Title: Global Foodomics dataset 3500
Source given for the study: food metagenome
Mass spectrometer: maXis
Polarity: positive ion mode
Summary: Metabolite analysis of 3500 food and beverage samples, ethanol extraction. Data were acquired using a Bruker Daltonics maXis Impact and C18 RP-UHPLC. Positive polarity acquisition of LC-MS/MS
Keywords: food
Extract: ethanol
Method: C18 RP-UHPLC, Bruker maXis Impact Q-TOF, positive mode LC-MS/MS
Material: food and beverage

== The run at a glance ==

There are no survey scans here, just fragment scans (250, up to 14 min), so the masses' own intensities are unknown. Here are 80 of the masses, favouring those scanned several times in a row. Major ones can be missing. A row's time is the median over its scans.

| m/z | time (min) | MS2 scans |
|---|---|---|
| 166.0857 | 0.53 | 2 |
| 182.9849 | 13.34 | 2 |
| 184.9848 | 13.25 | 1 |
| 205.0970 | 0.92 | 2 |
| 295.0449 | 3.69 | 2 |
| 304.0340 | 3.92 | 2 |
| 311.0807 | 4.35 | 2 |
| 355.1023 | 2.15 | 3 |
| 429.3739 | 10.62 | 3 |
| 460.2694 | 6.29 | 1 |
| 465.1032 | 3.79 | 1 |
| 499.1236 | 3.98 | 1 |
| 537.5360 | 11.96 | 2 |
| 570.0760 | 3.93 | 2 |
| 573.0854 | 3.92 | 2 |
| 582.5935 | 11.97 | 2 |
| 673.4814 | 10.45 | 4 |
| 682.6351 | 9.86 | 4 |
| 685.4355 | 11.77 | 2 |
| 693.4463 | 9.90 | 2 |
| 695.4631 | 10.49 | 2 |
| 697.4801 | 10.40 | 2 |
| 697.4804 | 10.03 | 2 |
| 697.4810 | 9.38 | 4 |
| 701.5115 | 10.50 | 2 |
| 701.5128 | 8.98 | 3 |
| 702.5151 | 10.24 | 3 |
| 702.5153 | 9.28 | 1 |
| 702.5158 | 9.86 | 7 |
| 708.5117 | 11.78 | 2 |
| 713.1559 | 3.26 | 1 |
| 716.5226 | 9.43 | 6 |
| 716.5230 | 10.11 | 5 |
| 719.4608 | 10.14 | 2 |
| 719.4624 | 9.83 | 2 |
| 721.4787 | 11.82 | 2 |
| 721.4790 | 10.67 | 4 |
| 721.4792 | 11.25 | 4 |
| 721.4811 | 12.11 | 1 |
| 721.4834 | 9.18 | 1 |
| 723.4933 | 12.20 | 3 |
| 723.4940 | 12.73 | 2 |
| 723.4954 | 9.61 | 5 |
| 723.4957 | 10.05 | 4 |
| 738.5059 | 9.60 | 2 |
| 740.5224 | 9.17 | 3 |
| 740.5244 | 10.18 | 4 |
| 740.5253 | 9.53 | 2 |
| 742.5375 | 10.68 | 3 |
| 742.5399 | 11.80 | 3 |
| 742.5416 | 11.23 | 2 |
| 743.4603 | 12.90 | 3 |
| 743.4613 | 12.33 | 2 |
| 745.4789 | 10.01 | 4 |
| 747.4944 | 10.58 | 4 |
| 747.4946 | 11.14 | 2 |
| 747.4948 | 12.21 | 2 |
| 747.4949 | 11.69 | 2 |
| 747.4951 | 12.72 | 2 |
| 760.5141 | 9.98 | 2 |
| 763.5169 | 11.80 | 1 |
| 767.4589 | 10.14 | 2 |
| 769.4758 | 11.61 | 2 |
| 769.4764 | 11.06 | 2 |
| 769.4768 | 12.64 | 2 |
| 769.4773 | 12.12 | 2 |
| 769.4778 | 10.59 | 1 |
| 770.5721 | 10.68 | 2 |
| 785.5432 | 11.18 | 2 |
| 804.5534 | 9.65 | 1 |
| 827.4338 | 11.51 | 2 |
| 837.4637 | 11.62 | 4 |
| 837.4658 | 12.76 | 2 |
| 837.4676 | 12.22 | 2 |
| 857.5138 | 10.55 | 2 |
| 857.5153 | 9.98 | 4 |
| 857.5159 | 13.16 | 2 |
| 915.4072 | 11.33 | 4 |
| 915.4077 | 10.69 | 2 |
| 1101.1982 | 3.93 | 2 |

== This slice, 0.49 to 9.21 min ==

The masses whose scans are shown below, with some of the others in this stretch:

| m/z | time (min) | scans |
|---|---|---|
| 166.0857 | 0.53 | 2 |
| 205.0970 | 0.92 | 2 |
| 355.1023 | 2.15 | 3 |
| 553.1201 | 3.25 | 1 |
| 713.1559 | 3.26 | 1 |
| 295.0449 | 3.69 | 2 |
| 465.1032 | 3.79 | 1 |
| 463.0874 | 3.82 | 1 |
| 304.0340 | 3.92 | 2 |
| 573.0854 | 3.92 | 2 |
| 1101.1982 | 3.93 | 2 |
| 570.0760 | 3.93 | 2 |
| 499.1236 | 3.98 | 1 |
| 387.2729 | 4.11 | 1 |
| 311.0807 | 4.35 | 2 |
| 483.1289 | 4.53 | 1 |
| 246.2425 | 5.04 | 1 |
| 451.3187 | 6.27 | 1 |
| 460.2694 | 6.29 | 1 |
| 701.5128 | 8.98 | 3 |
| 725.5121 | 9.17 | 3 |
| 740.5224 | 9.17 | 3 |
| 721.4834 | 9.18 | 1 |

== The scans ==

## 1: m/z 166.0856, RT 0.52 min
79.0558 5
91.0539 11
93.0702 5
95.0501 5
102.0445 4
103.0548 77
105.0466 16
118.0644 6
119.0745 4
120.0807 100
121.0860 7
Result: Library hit: Phenylalanine; C9H11NO2; [M+H]+; NC(Cc1ccccc1)C(=O)O. Belongs to Organic acids and derivatives / Carboxylic acids and derivatives.
Fragment ions: 120.0807 C8H10N+ phenylalanine immonium | 103.0548 C8H7+ | 93.0702 C7H9+ | 91.0539 C7H7+ benzyl/tropylium

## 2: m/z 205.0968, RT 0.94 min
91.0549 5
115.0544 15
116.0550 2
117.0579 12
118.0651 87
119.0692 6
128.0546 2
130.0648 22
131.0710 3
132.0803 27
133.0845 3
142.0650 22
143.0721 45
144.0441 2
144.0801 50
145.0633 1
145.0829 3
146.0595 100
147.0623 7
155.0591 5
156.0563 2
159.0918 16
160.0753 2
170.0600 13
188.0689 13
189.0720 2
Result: C11H12N2O2, seen as [M+H]+. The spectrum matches Tryptophan, NC(Cc1c[nH]c2ccccc12)C(=O)O (MSI level 2). Compound class: Organoheterocyclic compounds > Indoles and derivatives.
Fragment ions: 170.0600 C11H8NO+ | 159.0918 C10H11N2+ tryptophan immonium | 146.0595 C9H8NO+ | 144.0801 C10H10N+ | 143.0721 C10H9N+• | 142.0650 C10H8N+ | 132.0803 C9H10N+ | 130.0648 C9H8N+ indolylmethyl (quinolinium) | 118.0651 C8H8N+ | 117.0579 C8H7N+• | 115.0544 C9H7+ | 91.0549 C7H7+

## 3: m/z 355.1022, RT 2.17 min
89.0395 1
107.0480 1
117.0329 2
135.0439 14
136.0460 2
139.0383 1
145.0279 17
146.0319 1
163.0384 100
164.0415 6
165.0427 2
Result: [M+H]+, C16H18O9, O=C(C=Cc1ccc(O)c(O)c1)OC1CC(O)(C(=O)O)CC(O)C1O, Chlorogenic Acid [level 2] Could also be Cryptochlorogenic acid (O=C(C=Cc1ccc(O)c(O)c1)OC1C(O)CC(O)(C(=O)O)CC1O). (Organooxygen compounds).
Fragment ions: 163.0384 C9H7O3+ | 145.0279 C9H5O2+ | 135.0439 C8H7O2+ | 117.0329 C8H5O+

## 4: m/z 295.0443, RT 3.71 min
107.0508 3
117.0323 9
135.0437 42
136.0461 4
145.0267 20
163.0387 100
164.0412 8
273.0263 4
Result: Composition C13H11O8+; not identified further. Confidence 1.00.
Fragment ions: 163.0387 C9H7O3+ | 135.0437 C8H7O2+

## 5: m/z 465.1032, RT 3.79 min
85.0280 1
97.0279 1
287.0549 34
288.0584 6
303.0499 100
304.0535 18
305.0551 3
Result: Composition C21H21O12+; not identified further. Confidence 1.00. Class: Flavonoids.
Fragment ions: 303.0499 C15H11O7+ | 287.0549 C15H11O6+

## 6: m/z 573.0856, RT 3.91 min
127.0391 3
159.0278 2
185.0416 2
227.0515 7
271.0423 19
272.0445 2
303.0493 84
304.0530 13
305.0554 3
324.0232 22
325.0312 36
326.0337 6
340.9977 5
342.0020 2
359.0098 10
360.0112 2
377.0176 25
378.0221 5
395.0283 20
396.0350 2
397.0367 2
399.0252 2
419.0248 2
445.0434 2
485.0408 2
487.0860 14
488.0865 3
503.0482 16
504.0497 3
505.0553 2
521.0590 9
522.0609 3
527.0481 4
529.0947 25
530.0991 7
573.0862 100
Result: Likely Quercetin 3-O-malonylglucoside, O=C(O)CC(=O)OCC1OC(Oc2c(-c3ccc(O)c(O)c3)oc3cc(O)cc(O)c3c2=O)C(O)C(O)C1O or a close isomer (C24H22O15, [M+Na]+). Confidence 0.88. Class: Flavonoids.
Fragment ions: 573.0862 C24H22NaO15+ (precursor) | 529.0947 C23H22NaO13+ | 521.0590 C22H17O15+ | 503.0482 C22H15O14+ | 359.0098 C9H11O15+ | 325.0312 C15H10NaO7+ | 324.0232 C15H9NaO7+• | 271.0423 C9H12NaO8+ | 227.0515 C8H12NaO6+

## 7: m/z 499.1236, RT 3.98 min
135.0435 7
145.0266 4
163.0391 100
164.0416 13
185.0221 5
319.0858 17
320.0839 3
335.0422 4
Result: Isochlorogenic acid A, O=C(C=Cc1ccc(O)c(O)c1)OC1CC(O)(C(=O)O)CC(OC(=O)C=Cc2ccc(O)c(O)c2)C1O or a close isomer (C25H24O12, [M+H-H2O]+). Confidence 0.93. Class: Organooxygen compounds.
Chance of each structure: 0.33 Isochlorogenic acid A, O=C(C=Cc1ccc(O)c(O)c1)OC1CC(O)(C(=O)O)CC(OC(=O)C=Cc2ccc(O)c(O)c2)C1O as [M+H-H2O]+ | 0.06 3,4-di-O-caffeoylquinic acid, O=C(C=Cc1ccc(O)c(O)c1)OC1CC(O)(C(=O)O)CC(O)C1OC(=O)C=Cc1ccc(O)c(O)c1 as [M+H-H2O]+ | 0.06 Cynarin, O=C(C=Cc1ccc(O)c(O)c1)OC1CC(OC(=O)C=Cc2ccc(O)c(O)c2)(C(=O)O)CC(O)C1O as [M+H-H2O]+ | 0.05 3,4-Dicaffeoyl-1,5-quinolactone, O=C(C=Cc1ccc(O)c(O)c1)OC1CC2(O)CC(OC2=O)C1OC(=O)C=Cc1ccc(O)c(O)c1 as [M+H]+ | 0.50 other
Fragment ions: 163.0391 C9H7O3+ | 135.0435 C8H7O2+

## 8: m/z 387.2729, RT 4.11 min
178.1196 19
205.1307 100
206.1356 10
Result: Composition C20H36N4NaO2+; not identified further. Confidence 0.98.
Fragment ions: 205.1307 C10H18N2NaO+ | 178.1196 C9H17NNaO+

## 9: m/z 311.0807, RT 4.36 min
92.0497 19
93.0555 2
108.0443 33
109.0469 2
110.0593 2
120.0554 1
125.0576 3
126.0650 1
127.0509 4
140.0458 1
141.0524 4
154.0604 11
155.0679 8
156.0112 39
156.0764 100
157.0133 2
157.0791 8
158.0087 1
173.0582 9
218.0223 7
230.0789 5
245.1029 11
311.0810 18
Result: [M+H]+ of C12H14N4O4S, probably Sulfadimethoxine, COc1cc(NS(=O)(=O)c2ccc(N)cc2)nc(OC)n1. Confidence 0.79. Class: Benzene and substituted derivatives.
Chance of each structure for C12H14N4O4S [M+H]+: 0.79 Sulfadimethoxine, COc1cc(NS(=O)(=O)c2ccc(N)cc2)nc(OC)n1 | 0.09 sulphamoprine, COc1cc(OC)nc(NS(=O)(=O)c2ccc(N)cc2)n1 | 0.05 Sulfadoxine, COc1ncnc(NS(=O)(=O)c2ccc(N)cc2)c1OC | 0.07 other
Fragment ions: 311.0810 C12H15N4O4S+ (precursor) | 245.1029 C12H13N4O2+ | 218.0223 C6H8N3O4S+ | 156.0764 C6H10N3O2+ | 156.0112 C6H6NO2S+ | 154.0604 C6H8N3O2+ | 108.0443 C6H6NO+ | 92.0497 C6H6N+

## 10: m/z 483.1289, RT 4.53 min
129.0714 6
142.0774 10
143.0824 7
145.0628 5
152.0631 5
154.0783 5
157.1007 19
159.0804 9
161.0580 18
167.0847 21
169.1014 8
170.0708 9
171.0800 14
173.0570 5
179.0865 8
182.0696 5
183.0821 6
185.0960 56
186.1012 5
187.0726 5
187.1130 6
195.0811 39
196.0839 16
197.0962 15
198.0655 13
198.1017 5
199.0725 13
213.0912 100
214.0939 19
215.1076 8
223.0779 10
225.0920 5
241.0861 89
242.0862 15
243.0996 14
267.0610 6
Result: Likely lactucopicrin, C=C1C(=O)OC2C3C(COC(=O)C(=O)O)=CC(=O)C3=C(C)CC(OC(=O)Cc3ccc(O)cc3)C12 or a close isomer (C25H22O10, [M+H]+). Confidence 0.80.
Chance of each structure for C25H22O10 [M+H]+: 0.48 lactucopicrin, C=C1C(=O)OC2C3C(COC(=O)C(=O)O)=CC(=O)C3=C(C)CC(OC(=O)Cc3ccc(O)cc3)C12 | 0.52 other
Fragment ions: 241.0861 C15H13O3+ | 225.0920 C15H13O2+ | 215.1076 C14H15O2+ | 213.0912 C14H13O2+ | 197.0962 C14H13O+ | 195.0811 C14H11O+ | 185.0960 C13H13O+ | 179.0865 C14H11+ | 171.0800 C12H11O+ | 169.1014 C13H13+ | 167.0847 C13H11+ | 159.0804 C11H11O+ | 157.1007 C12H13+

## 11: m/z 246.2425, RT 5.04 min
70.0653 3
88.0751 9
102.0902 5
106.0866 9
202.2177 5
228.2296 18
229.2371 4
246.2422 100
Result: Composition C14H32NO2+; not identified further.

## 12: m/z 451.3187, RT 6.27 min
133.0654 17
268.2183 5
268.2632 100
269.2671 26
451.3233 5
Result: Tentatively CCCCCCCCCCCCCC(=O)NCCC[N+](C)(C)CC(O)CS(=O)(=O)[O-] or a related isomer (C22H46N2O5S, [M+H]+). This scan alone may not settle the call. Confidence 0.57.
Fragment ions: 451.3233 C22H47N2O5S+ (precursor) | 268.2632 C17H34NO+ | 133.0654 C9H9O+

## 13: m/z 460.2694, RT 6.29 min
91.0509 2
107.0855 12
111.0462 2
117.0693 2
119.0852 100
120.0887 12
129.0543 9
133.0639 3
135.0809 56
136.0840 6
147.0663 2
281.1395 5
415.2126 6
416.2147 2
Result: Low-mass fragments fit 135.0809 C9H11O+, 119.0852 C9H11+, 107.0855 C8H11+. No formula scored well. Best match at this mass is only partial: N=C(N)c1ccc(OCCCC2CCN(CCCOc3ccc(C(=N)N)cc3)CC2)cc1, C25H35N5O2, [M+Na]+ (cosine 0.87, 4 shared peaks).

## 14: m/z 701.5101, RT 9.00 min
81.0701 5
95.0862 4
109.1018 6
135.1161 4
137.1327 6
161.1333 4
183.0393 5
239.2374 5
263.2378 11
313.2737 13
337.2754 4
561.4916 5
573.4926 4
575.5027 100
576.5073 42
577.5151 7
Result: Tentatively 1-palmitoyl-2-linoleoyl-glycero-3-phosphoethanol, CCCCCC=CCC=CCCCCCCCC(=O)OC(COC(=O)CCCCCCCCCCCCCCC)COP(=O)(O)OCC or a related isomer (C39H73O8P, [M+H]+). Confidence 0.55. Class: Glycerophospholipids.
Fragment ions: 575.5027 C37H67O4+ | 313.2737 C19H37O3+ | 239.2374 C16H31O+ | 161.1333 C12H17+ | 137.1327 C10H17+ | 135.1161 C10H15+ | 109.1018 C8H13+ | 95.0862 C7H11+ | 81.0701 C6H9+

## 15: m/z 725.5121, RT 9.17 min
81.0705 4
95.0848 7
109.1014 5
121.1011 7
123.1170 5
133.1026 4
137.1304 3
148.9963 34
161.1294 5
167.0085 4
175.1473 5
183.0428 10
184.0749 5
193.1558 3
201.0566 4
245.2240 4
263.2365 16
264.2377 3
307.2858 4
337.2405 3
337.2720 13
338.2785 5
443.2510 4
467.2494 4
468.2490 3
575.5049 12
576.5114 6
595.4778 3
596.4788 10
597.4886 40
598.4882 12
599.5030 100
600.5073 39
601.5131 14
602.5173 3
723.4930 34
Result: Ion C41H74O8P+, likely [M+H]+ of C41H73O8P; structure open. Confidence 0.88. Class: Glycerophospholipids.
Fragment ions: 599.5030 C39H67O4+ | 575.5049 C37H67O4+ | 337.2720 C21H37O3+ | 175.1473 C13H19+ | 123.1170 C9H15+ | 121.1011 C9H13+ | 109.1014 C8H13+ | 95.0848 C7H11+

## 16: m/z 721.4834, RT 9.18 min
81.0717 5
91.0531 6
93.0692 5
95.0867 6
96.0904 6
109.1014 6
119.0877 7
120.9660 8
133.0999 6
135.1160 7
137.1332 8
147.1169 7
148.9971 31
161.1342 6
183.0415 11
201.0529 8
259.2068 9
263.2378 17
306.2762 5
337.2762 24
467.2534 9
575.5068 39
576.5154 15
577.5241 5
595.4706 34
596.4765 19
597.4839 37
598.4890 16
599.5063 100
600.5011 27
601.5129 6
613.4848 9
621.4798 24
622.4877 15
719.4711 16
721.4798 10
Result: Composition C39H71NaO8P+; not identified further.

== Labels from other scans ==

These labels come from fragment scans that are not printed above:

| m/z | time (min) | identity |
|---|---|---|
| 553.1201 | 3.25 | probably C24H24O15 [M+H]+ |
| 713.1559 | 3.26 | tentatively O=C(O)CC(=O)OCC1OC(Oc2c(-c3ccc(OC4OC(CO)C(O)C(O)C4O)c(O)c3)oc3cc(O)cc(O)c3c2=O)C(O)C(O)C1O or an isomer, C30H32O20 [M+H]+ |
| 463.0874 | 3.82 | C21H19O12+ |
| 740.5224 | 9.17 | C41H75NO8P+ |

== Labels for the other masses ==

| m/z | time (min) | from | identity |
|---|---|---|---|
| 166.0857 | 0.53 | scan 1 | putatively Phenylalanine, C9H11NO2 [M+H]+ |
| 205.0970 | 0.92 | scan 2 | putatively Tryptophan, C11H12N2O2 [M+H]+ |
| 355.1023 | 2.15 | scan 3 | putatively Chlorogenic Acid or an isomer, C16H18O9 [M+H]+ |
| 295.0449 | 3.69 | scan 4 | C13H11O8+ |
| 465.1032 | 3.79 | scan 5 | C21H21O12+ |
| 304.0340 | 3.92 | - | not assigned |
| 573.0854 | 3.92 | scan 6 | likely Quercetin 3-O-malonylglucoside or an isomer, C24H22O15 [M+Na]+ |
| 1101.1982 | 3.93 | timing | probably [2M+H]+ of the molecule that gives 573.0854 (likely Quercetin 3-O-malonylglucoside or an isomer) |
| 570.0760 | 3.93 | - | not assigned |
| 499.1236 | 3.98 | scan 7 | Isochlorogenic acid A or an isomer, C25H24O12 [M+H-H2O]+ |
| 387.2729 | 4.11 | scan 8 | C20H36N4NaO2+ |
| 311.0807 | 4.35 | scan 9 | likely Sulfadimethoxine, C12H14N4O4S [M+H]+, often an added standard |
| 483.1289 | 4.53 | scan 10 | likely lactucopicrin or an isomer, C25H22O10 [M+H]+ |
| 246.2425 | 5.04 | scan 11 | probably C14H32NO2+ |
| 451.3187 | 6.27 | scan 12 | tentatively CCCCCCCCCCCCCC(=O)NCCC[N+](C)(C)CC(O)CS(=O)(=O)[O-] or an isomer, C22H46N2O5S [M+H]+, usually a lab contaminant |
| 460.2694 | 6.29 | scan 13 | not assigned |
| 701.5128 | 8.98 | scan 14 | tentatively 1-palmitoyl-2-linoleoyl-glycero-3-phosphoethanol or an isomer, C39H73O8P [M+H]+ |
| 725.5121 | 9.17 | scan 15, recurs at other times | probably C41H73O8P [M+H]+ (perhaps background, or a peak's tail) |
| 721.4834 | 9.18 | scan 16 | probably C39H71NaO8P+ |

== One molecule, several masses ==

- At 3.92 min, 2 masses probably come from one molecule, likely Quercetin 3-O-malonylglucoside or an isomer (C24H22O15): 573.0854 [M+Na]+ and 1101.1982 [2M+H]+.